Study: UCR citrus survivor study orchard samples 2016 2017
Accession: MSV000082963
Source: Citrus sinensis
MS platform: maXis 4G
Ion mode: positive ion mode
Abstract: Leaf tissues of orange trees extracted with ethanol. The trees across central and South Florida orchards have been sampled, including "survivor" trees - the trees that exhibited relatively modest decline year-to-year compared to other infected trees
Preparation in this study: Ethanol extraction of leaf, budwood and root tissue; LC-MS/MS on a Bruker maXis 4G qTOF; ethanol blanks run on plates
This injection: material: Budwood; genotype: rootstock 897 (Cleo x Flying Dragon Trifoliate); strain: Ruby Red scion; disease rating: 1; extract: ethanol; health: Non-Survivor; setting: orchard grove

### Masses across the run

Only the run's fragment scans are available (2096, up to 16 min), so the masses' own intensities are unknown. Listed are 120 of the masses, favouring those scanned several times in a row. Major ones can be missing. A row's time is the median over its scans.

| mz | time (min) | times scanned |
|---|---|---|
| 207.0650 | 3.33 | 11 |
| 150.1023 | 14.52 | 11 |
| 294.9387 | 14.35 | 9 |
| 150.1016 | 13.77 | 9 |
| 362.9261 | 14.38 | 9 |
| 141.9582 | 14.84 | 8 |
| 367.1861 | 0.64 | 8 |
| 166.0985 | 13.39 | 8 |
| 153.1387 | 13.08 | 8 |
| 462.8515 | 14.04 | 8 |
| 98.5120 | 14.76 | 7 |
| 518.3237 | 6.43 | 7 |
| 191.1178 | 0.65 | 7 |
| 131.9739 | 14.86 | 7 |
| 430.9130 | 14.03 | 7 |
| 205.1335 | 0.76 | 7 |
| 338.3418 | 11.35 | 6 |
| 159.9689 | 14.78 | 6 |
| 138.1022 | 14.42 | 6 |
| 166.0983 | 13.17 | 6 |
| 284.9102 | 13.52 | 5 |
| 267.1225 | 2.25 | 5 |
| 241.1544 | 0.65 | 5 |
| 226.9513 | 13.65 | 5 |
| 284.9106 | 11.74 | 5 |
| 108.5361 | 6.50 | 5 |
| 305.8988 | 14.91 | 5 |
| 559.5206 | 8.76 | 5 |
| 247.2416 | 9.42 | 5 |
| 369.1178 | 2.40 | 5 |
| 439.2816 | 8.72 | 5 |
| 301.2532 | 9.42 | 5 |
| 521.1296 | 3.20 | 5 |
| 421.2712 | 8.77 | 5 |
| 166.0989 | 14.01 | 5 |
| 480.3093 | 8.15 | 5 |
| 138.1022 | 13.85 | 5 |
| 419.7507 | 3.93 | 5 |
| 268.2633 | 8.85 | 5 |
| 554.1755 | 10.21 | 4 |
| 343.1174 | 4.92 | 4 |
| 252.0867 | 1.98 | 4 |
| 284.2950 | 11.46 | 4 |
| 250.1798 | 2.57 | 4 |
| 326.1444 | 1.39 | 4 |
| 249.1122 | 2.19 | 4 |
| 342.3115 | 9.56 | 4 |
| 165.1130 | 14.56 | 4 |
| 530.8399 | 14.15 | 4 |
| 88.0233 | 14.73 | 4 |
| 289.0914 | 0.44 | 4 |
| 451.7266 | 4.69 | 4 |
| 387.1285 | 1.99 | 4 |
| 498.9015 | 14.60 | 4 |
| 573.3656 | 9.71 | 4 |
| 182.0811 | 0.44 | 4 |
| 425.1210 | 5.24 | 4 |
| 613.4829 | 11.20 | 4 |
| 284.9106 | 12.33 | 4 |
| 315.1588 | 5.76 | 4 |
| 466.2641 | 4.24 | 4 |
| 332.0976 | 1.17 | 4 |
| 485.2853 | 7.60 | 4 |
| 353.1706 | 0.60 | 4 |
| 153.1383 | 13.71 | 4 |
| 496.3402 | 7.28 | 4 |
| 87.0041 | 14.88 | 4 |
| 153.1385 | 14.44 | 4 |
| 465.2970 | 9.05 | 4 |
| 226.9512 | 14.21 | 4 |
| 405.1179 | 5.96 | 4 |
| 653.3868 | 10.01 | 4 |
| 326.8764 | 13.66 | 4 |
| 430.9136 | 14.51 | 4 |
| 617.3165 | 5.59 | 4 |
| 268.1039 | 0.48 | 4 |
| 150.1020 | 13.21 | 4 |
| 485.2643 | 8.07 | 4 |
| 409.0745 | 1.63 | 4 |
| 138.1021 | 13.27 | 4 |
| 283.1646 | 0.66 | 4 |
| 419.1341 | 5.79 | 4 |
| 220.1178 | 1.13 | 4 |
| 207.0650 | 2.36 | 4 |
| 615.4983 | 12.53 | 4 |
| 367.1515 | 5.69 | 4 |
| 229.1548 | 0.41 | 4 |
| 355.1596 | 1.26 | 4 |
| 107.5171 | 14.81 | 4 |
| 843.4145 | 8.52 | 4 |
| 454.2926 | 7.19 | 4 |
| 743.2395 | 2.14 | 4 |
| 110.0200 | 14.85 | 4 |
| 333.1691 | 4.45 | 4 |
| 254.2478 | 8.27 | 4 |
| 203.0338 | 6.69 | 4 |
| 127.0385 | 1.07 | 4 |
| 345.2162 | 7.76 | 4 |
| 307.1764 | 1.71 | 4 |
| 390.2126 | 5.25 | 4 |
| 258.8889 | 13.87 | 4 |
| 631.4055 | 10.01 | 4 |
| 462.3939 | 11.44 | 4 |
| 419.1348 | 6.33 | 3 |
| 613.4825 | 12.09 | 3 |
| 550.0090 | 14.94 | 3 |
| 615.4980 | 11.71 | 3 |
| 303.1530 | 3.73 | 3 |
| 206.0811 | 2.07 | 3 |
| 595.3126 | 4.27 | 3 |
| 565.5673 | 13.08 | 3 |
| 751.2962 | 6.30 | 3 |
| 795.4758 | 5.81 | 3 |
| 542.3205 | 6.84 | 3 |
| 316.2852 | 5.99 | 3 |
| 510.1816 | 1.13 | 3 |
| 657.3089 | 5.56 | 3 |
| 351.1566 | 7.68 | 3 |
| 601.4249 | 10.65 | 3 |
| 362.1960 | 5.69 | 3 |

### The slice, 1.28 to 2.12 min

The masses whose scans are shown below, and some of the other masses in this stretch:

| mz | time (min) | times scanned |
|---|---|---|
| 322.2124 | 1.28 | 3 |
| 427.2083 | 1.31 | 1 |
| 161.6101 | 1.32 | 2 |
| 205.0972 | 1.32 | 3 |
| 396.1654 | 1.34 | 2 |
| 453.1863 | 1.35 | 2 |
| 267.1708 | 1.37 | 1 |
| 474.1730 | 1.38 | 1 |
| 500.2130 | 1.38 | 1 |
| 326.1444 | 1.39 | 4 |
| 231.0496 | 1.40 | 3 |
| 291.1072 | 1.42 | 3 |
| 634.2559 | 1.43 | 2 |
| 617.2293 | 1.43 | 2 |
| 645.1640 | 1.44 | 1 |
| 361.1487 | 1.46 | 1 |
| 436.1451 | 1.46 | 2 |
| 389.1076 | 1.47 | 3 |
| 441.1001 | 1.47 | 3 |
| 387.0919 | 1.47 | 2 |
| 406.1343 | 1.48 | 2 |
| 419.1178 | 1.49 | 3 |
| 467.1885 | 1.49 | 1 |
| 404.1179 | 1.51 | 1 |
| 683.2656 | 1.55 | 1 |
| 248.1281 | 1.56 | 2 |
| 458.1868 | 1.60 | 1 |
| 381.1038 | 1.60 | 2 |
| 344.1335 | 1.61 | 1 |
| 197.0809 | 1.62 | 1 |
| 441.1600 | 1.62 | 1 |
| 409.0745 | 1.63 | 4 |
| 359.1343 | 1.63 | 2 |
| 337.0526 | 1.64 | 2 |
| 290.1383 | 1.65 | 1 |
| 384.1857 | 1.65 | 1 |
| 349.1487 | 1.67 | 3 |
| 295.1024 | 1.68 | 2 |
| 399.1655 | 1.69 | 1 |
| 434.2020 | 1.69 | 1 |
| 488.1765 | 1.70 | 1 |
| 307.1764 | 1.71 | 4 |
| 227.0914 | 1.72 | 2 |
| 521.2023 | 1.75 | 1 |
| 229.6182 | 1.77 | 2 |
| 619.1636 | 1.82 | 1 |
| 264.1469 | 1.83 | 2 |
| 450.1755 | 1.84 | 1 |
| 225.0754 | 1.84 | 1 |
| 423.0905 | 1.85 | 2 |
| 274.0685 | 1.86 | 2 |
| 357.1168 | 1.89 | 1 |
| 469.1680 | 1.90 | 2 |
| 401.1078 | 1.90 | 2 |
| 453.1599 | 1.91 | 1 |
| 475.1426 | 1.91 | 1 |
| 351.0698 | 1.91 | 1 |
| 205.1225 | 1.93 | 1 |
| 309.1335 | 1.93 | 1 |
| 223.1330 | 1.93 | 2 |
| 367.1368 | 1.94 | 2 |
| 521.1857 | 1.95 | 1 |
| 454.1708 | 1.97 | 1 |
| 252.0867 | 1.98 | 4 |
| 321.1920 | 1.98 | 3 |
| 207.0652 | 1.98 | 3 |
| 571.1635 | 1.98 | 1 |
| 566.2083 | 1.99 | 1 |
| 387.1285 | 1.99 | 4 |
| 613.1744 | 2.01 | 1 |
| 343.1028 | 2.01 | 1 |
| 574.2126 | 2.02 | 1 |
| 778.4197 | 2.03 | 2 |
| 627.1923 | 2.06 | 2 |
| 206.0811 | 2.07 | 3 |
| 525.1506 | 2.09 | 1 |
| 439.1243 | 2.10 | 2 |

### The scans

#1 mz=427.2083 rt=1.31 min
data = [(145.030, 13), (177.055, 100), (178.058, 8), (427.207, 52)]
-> C20H31N2O8+; most likely C20H30N2O8 as [M+H]+. No structure assigned. Confidence 0.95. Likely class: Organooxygen compounds.
Ranked candidates for C20H30N2O8 [M+H]+:
COc1cc(C=CC(=O)NCCCCN)ccc1OC1OC(CO)C(O)C(O)C1O (in silico) (0.23)
not listed (0.77)
Peak assignments:
m/z 177.055 C10H9O3+
m/z 427.207 precursor

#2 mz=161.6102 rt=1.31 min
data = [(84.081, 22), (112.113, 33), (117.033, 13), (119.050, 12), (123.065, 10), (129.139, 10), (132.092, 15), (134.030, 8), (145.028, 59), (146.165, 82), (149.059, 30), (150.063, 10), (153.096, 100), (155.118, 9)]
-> Not annotated.

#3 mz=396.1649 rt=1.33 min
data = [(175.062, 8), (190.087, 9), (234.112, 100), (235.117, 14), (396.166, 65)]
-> C19H26NO8+; most likely C19H25NO8 as [M+H]+. No structure assigned. Confidence 0.90.
Ranked candidates for C19H25NO8 [M+H]+:
CC(O)Cc1cc(=O)c2cc(OC3OC(CO)C(O)C(O)C3O)ccc2n1C (in silico) (0.12)
not listed (0.88)
Peak assignments:
m/z 190.087 C11H12NO2+
m/z 234.112 C13H16NO3+
m/z 396.166 precursor

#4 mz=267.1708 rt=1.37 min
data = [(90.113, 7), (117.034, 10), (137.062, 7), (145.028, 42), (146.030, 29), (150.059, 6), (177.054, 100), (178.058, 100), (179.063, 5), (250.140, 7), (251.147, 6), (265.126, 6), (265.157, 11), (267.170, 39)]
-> Ion formula probably C14H23N2O3+. This scan alone may not settle the call. Much of the strong signal is not assigned to this ion.

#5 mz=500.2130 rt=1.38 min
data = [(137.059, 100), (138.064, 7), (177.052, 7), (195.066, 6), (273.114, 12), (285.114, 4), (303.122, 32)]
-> Ion formula probably C23H34NO11+. Confidence 0.57.
Peak assignments:
m/z 137.059 C8H9O2+
m/z 195.066 C10H11O4+
m/z 303.122 C17H19O5+

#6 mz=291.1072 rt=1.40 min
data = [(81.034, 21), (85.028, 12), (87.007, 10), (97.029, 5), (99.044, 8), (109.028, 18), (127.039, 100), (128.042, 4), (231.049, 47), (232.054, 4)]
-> Ion formula C12H19O8+; adduct and structure open. Confidence 1.00. Likely class: Organooxygen compounds.
Ranked candidates for C12H20O9 [M+H-H2O]+:
CC(C)OC1OC(COC(=O)CC(=O)O)C(O)C(O)C1O (in silico) (0.18)
not listed (0.82)
Peak assignments:
m/z 81.034 C5H5O+
m/z 85.028 C4H5O2+
m/z 87.007 C3H3O3+
m/z 97.029 C5H5O2+
m/z 99.044 C5H7O2+
m/z 109.028 C6H5O2+
m/z 127.039 C6H7O3+
m/z 231.049 C9H11O7+

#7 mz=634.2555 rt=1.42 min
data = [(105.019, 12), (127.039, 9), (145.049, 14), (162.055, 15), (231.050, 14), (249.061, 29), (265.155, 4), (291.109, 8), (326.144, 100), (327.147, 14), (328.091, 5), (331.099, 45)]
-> C24H44NO18+; most likely C12H20O9 as [2M+NH4]+. No structure assigned. This ion alone may not settle the call. Confidence 0.92.
Peak assignments:
m/z 105.019 C3H5O4+
m/z 127.039 C6H7O3+
m/z 145.049 C6H9O4+
m/z 162.055 C9H8NO2+
m/z 231.050 C9H11O7+
m/z 326.144 C12H24NO9+

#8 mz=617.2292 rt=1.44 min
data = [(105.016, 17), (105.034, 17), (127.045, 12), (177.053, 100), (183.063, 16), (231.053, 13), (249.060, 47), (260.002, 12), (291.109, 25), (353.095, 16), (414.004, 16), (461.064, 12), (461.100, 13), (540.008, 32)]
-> Ion formula probably C24H41O18+. This ion alone may not settle the call. Much of the strong signal is not assigned to this ion.

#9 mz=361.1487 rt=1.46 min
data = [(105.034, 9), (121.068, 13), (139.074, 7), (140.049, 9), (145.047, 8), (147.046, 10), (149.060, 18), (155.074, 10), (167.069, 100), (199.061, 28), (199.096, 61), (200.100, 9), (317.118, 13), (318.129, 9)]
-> C16H25O9+; most likely C16H24O9 as [M+H]+. No structure assigned. Confidence 0.79.
Peak assignments:
m/z 105.034 C7H5O+
m/z 149.060 C9H9O2+
m/z 167.069 C9H11O3+
m/z 199.061 C9H11O5+
m/z 199.096 C10H15O4+

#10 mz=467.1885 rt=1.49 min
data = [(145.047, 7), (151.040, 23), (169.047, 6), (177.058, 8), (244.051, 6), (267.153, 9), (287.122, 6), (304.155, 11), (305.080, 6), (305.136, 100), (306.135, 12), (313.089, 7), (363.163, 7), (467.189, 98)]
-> C21H32NaO10+; most likely C21H32O10 as [M+Na]+. No structure assigned. Confidence 0.78.
Peak assignments:
m/z 145.047 C4H10NaO4+
m/z 151.040 C8H7O3+
m/z 169.047 C6H10NaO4+
m/z 305.136 C15H22NaO5+
m/z 313.089 C12H18NaO8+
m/z 467.189 precursor

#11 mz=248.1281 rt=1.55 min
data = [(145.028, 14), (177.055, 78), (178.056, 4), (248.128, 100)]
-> Ion formula C14H18NO3+; adduct and structure open. This ion alone may not settle the call. Confidence 0.97.
Peak assignments:
m/z 145.028 C9H5O2+
m/z 177.055 C10H9O3+
m/z 248.128 precursor

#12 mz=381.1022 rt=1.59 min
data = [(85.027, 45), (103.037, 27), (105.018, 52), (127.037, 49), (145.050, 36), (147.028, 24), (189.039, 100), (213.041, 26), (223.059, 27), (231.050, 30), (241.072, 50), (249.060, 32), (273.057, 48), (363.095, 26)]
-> Precursor loses C5H8O4 to 249.060. Low-mass fragments fit 145.050 C7H5N4+, 105.018 C3H5O4+.

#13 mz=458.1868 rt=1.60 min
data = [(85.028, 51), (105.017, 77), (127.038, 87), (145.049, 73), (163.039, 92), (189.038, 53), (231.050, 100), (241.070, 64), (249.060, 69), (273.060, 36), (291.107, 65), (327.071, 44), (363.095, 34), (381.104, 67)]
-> Ion formula C17H32NO13+; adduct and structure open. Confidence 0.99.
Peak assignments:
m/z 85.028 C4H5O2+
m/z 127.038 C6H7O3+
m/z 145.049 C6H9O4+
m/z 163.039 C9H7O3+
m/z 189.038 C7H9O6+
m/z 231.050 C9H11O7+
m/z 241.070 C11H13O6+
m/z 249.060 C9H13O8+
m/z 291.107 C12H19O8+
m/z 327.071 C14H15O9+

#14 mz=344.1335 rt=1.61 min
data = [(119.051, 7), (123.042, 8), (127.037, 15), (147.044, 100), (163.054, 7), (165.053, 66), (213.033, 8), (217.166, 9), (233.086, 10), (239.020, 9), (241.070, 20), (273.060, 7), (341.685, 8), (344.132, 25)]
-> Ion formula C15H22NO8+; adduct and structure open. Confidence 0.99.
Peak assignments:
m/z 147.044 C9H7O2+
m/z 163.054 C13H7+
m/z 165.053 C9H9O3+
m/z 241.070 C11H13O6+
m/z 273.060 C11H13O8+
m/z 344.132 precursor

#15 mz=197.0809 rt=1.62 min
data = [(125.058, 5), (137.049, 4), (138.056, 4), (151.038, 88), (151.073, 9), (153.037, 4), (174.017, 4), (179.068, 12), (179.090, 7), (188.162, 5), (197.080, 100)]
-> Tentatively beta-Hydroxypropiovanillone, COc1cc(C(=O)CCO)ccc1O (C10H12O4, [M+H]+). Confidence 0.53. Likely class: Organooxygen compounds. This scan alone may not settle the call.
Ranked candidates for C10H12O4 [M+H]+:
beta-Hydroxypropiovanillone, COc1cc(C(=O)CCO)ccc1O (0.53)
3-hydroxy-1-(3-hydroxy-4-methoxyphenyl)propan-1-one, COc1ccc(C(=O)CCO)cc1O (0.03)
not listed (0.44)
Peak assignments:
m/z 151.038 C8H7O3+
m/z 197.080 precursor

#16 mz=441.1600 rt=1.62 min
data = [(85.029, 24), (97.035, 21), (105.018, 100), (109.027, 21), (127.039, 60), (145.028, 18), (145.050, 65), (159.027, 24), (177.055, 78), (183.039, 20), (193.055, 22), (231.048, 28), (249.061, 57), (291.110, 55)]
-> Ion formula probably C17H29O13+.

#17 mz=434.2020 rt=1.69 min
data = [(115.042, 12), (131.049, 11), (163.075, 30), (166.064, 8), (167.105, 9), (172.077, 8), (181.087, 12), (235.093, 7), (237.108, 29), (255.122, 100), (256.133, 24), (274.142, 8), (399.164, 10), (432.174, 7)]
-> Ion formula C19H32NO10+; adduct and structure open. Confidence 0.93.
Peak assignments:
m/z 131.049 C9H7O+
m/z 163.075 C10H11O2+
m/z 255.122 C13H19O5+
m/z 256.133 C16H18NO2+
m/z 399.164 C19H27O9+

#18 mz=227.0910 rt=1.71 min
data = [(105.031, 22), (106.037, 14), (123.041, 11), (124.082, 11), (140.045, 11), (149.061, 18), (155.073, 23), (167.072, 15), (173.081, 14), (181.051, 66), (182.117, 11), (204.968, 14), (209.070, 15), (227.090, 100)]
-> Ion formula probably C11H15O5+. This spectrum alone may not be enough to confirm it.

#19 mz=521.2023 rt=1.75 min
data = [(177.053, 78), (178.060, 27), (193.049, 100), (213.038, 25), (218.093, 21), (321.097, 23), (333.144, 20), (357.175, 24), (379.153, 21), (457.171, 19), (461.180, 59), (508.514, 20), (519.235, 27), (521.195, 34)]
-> Ion formula probably C26H33O11+. This scan alone may not settle the call.

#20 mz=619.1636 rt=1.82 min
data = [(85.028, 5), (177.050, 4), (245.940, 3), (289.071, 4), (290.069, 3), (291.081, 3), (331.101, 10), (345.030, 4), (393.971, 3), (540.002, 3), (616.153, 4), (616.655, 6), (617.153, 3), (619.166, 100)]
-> Ion formula probably C27H32NaO15+. This scan alone may not settle the call.

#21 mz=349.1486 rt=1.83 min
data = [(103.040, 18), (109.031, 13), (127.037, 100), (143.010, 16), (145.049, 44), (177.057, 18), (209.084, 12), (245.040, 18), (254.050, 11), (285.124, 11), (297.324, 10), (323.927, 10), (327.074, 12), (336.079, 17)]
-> Ion formula probably C15H25O9+. This scan alone may not settle the call. Much of the strong signal is not assigned to this ion.

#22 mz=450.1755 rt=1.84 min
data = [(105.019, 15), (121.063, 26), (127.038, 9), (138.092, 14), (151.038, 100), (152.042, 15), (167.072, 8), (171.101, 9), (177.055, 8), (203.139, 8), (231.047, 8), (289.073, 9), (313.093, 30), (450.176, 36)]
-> Low-mass fragments fit 171.101 C9H15O3+, 127.038 C6H7O3+.

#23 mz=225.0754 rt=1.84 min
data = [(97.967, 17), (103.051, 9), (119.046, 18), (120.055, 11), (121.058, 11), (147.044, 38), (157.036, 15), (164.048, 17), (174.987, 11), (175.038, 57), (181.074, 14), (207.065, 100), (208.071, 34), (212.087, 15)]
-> [M+H]+ of C11H12O5; a weak lead is Sinapic acid, COc1cc(C=CC(=O)O)cc(OC)c1O or something close to it. Confidence 0.56.
Ranked candidates for C11H12O5 [M+H]+:
Sinapic acid, COc1cc(C=CC(=O)O)cc(OC)c1O (0.26)
3-(3-hydroxy-4,5-dimethoxyphenyl)prop-2-enoic acid, COc1cc(C=CC(=O)O)cc(O)c1OC (0.08)
not listed (0.66)
Peak assignments:
m/z 147.044 C9H7O2+
m/z 175.038 C10H7O3+
m/z 207.065 C11H11O4+

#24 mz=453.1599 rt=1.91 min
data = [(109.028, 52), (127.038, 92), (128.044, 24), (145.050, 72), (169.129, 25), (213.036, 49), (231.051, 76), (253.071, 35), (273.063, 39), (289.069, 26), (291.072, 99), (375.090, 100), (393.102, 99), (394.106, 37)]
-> Low-mass fragments fit 145.050 C6H9O4+.

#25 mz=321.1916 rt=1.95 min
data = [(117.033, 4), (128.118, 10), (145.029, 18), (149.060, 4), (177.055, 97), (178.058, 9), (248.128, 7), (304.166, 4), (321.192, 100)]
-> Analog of Feruloyl agmatine (COc1cc(C=CC(=O)NCCCCN=C(N)N)ccc1O); mass difference +14.0157, +CH2. That gives C16H24N4O3 ([M+H]+). Suggests one more CH2 (methylated form or homolog). The formula is firmer than the structure.
Peak assignments:
m/z 117.033 C8H5O+
m/z 128.118 C6H14N3+
m/z 145.029 C9H5O2+
m/z 149.060 C9H9O2+
m/z 177.055 C10H9O3+
m/z 248.128 C14H18NO3+
m/z 304.166 C16H22N3O3+
m/z 321.192 precursor

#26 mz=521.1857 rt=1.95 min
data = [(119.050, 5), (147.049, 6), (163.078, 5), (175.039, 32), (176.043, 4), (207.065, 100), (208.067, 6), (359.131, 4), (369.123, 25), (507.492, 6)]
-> Ion formula probably C22H33O14+. This scan alone may not settle the call. Confidence 0.77.
Peak assignments:
m/z 175.039 C10H7O3+
m/z 207.065 C11H11O4+

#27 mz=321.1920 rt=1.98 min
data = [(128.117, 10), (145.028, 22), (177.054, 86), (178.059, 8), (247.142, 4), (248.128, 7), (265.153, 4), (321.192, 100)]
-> C16H25N4O3+; most likely C16H24N4O3 as [M+H]+. No structure assigned. Confidence 0.98. Likely class: Cinnamic acids and derivatives.
Ranked candidates for C16H24N4O3 [M+H]+:
CN=C(N)NCCCCNC(=O)C=Cc1ccc(O)c(OC)c1 (in silico) (0.20)
not listed (0.80)
Peak assignments:
m/z 128.117 C6H14N3+
m/z 145.028 C9H5O2+
m/z 177.054 C10H9O3+
m/z 248.128 C14H18NO3+
m/z 321.192 precursor

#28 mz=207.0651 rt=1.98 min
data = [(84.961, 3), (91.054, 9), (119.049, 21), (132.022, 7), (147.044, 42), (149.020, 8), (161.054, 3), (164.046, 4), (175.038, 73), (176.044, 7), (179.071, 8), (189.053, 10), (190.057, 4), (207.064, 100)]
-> Ion formula C11H11O4+; adduct and structure open. Confidence 1.00. Likely class: Cinnamic acids and derivatives. May be an in-source fragment.
Peak assignments:
m/z 91.054 C7H7+
m/z 119.049 C8H7O+
m/z 147.044 C9H7O2+
m/z 175.038 C10H7O3+
m/z 179.071 C10H11O3+
m/z 207.064 precursor

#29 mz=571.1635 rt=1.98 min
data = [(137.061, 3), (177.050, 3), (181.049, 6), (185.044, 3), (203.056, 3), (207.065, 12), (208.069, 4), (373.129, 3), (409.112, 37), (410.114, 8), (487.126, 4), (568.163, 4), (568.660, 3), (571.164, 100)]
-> [M+Na]+ of C23H32O15; a weak lead is Sibiricose A1, COc1cc(C=CC(=O)OCC2OC(OC3(CO)OC(CO)C(O)C3O)C(O)C(O)C2O)cc(OC)c1O or something close to it. Confidence 0.58.
Peak assignments:
m/z 181.049 C9H9O4+
m/z 185.044 C8H9O5+
m/z 207.065 C11H11O4+
m/z 571.164 precursor

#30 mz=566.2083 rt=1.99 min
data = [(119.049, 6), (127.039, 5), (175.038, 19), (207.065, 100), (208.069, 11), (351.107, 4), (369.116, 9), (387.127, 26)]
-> Appears at about the same time as scan 29, and the two masses fit one molecule, C23H32O15, as [M+Na]+ there and [M+NH4]+ here. The ion is then C23H36NO15+.
Peak assignments:
m/z 119.049 C8H7O+
m/z 127.039 C6H7O3+
m/z 175.038 C10H7O3+
m/z 207.065 C11H11O4+
m/z 387.127 C17H23O10+

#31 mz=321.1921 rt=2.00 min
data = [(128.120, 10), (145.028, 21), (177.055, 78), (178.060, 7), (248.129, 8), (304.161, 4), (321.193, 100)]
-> C16H25N4O3+; most likely C16H24N4O3 as [M+H]+. No structure assigned. Confidence 0.96. Likely class: Cinnamic acids and derivatives.
Ranked candidates for C16H24N4O3 [M+H]+:
CN=C(N)NCCCCNC(=O)C=Cc1ccc(O)c(OC)c1 (in silico) (0.20)
not listed (0.80)
Peak assignments:
m/z 145.028 C9H5O2+
m/z 177.055 C10H9O3+
m/z 248.129 C14H18NO3+
m/z 321.193 precursor

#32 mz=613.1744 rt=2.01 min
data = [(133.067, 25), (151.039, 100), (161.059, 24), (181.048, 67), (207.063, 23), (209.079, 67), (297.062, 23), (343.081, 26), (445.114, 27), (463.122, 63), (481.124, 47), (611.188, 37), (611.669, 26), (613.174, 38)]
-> Ion formula probably C27H33O16+. This scan alone may not settle the call.

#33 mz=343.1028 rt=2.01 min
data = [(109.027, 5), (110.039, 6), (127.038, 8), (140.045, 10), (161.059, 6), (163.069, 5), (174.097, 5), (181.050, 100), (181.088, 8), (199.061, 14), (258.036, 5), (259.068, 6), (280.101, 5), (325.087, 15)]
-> C15H19O9+; most likely C15H18O9 as [M+H]+. No structure assigned. This scan alone may not settle the call. Confidence 0.72.
Peak assignments:
m/z 127.038 C6H7O3+
m/z 161.059 C10H9O2+
m/z 181.050 C9H9O4+

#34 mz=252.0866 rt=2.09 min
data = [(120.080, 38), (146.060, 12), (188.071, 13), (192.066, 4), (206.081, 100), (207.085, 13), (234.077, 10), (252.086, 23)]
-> Ion formula C12H14NO5+; adduct and structure open. Confidence 1.00. Likely class: Carboxylic acids and derivatives.
Peak assignments:
m/z 120.080 C8H10N+
m/z 146.060 C9H8NO+
m/z 188.071 C11H10NO2+
m/z 192.066 C10H10NO3+
m/z 206.081 C11H12NO3+
m/z 234.077 C12H12NO4+
m/z 252.086 precursor

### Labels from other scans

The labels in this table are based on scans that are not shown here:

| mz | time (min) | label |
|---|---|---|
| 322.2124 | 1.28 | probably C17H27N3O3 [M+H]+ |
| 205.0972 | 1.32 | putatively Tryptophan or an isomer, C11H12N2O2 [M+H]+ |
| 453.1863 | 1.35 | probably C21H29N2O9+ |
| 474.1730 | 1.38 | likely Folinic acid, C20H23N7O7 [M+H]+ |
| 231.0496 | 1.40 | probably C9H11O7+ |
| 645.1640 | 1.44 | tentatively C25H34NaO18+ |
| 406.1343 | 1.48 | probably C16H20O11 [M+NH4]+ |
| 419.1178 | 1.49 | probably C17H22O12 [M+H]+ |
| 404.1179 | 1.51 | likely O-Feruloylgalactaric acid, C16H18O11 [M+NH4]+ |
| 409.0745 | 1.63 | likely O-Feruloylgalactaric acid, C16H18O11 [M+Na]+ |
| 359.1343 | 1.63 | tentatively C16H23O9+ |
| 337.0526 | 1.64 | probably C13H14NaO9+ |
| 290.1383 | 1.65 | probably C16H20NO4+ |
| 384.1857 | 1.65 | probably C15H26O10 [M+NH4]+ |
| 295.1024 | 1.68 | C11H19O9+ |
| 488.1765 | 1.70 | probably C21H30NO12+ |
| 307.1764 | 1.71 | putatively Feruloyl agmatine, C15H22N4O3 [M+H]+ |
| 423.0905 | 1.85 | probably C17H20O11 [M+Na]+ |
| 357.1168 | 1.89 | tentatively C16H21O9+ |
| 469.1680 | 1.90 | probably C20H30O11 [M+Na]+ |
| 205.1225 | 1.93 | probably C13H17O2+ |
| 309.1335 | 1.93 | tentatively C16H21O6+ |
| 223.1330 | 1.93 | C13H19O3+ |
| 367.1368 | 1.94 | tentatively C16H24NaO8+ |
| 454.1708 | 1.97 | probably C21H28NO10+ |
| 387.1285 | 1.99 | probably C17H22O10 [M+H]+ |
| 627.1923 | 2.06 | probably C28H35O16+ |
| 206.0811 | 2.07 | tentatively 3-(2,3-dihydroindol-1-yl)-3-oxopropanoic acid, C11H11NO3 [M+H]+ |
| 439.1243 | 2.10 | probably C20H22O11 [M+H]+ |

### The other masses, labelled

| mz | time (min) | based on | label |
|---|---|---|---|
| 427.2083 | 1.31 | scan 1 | probably C20H30N2O8 [M+H]+ |
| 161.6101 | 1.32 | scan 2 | unknown |
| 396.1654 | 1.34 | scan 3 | probably C19H25NO8 [M+H]+ |
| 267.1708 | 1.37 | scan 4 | tentatively C14H23N2O3+ (the spectrum may be mixed) |
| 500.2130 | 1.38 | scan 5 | tentatively C23H34NO11+ |
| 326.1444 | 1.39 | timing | probably [M+NH4]+ of the molecule that gives 634.2559 (C12H20O9) |
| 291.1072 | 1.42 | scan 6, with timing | probably [M+H-H2O]+ of the molecule that gives 634.2559 (C12H20O9) |
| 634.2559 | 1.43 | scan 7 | probably C12H20O9 [2M+NH4]+ |
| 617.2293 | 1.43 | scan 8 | tentatively C24H41O18+ (the spectrum may be mixed) |
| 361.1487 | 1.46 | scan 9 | probably C16H24O9 [M+H]+ |
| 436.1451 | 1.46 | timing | probably [M+NH4]+ of the molecule that gives 419.1178 (C17H22O12) |
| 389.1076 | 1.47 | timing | probably [M+H]+ of the molecule that gives 406.1343 (C16H20O11) |
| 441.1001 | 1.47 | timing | probably [M+Na]+ of the molecule that gives 419.1178 (C17H22O12) |
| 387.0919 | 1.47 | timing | probably [M+H]+ of the molecule that gives 404.1179 (likely O-Feruloylgalactaric acid) |
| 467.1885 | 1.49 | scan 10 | probably C21H32O10 [M+Na]+ |
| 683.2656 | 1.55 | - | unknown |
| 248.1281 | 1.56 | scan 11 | probably C14H18NO3+ |
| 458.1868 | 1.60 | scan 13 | C17H32NO13+ |
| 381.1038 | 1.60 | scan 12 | unknown |
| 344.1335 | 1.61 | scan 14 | C15H22NO8+ |
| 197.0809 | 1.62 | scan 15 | tentatively beta-Hydroxypropiovanillone, C10H12O4 [M+H]+ |
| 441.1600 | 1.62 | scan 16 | tentatively C17H29O13+ |
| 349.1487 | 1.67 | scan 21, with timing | probably [M+H-H2O]+ of the molecule that gives 384.1857 (C15H26O10) |
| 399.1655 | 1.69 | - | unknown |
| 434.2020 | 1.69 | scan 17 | C19H32NO10+ |
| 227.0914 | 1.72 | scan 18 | tentatively C11H15O5+ |
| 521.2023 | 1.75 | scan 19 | tentatively C26H33O11+ |
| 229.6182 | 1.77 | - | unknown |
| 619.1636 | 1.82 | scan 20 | tentatively C27H32NaO15+ |
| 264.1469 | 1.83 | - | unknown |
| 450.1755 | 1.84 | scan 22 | unknown |
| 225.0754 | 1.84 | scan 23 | tentatively Sinapic acid or an isomer, C11H12O5 [M+H]+ |
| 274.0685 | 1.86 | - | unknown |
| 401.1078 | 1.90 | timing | probably [M+H]+ of the molecule that gives 423.0905 (C17H20O11) |
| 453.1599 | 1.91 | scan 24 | unknown |
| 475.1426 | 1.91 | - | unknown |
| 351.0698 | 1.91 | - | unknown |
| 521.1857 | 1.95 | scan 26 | tentatively C22H33O14+ |
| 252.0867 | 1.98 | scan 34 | C12H14NO5+ |
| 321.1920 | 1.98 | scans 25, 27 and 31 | probably C16H24N4O3 [M+H]+ |
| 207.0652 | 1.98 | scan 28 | C11H11O4+ |
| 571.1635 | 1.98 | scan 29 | tentatively Sibiricose A1 or an isomer, C23H32O15 [M+Na]+ |
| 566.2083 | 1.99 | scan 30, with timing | probably [M+NH4]+ of the molecule that gives 571.1635 (tentatively Sibiricose A1 or an isomer) |
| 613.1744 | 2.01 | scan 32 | tentatively C27H33O16+ |
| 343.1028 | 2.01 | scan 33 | probably C15H18O9 [M+H]+ |
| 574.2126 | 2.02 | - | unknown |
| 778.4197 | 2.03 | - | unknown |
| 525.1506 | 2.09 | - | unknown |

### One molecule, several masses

- At 1.43 min, 3 masses probably come from one molecule, C12H20O9: 634.2559 [2M+NH4]+, 326.1444 [M+NH4]+ and 291.1072 [M+H-H2O]+.
- At 1.48 min, 2 masses probably come from one molecule, C16H20O11: 406.1343 [M+NH4]+ and 389.1076 [M+H]+.
- At 1.49 min, 3 masses probably come from one molecule, C17H22O12: 419.1178 [M+H]+, 441.1001 [M+Na]+ and 436.1451 [M+NH4]+.
- At 1.51 min, 2 masses probably come from one molecule, likely O-Feruloylgalactaric acid (C16H18O11): 404.1179 [M+NH4]+ and 387.0919 [M+H]+.
- At 1.65 min, 2 masses probably come from one molecule, C15H26O10: 384.1857 [M+NH4]+ and 349.1487 [M+H-H2O]+.
- At 1.85 min, 2 masses probably come from one molecule, C17H20O11: 423.0905 [M+Na]+ and 401.1078 [M+H]+.
- At 1.98 min, 2 masses probably come from one molecule, tentatively Sibiricose A1 or an isomer (C23H32O15): 571.1635 [M+Na]+ and 566.2083 [M+NH4]+.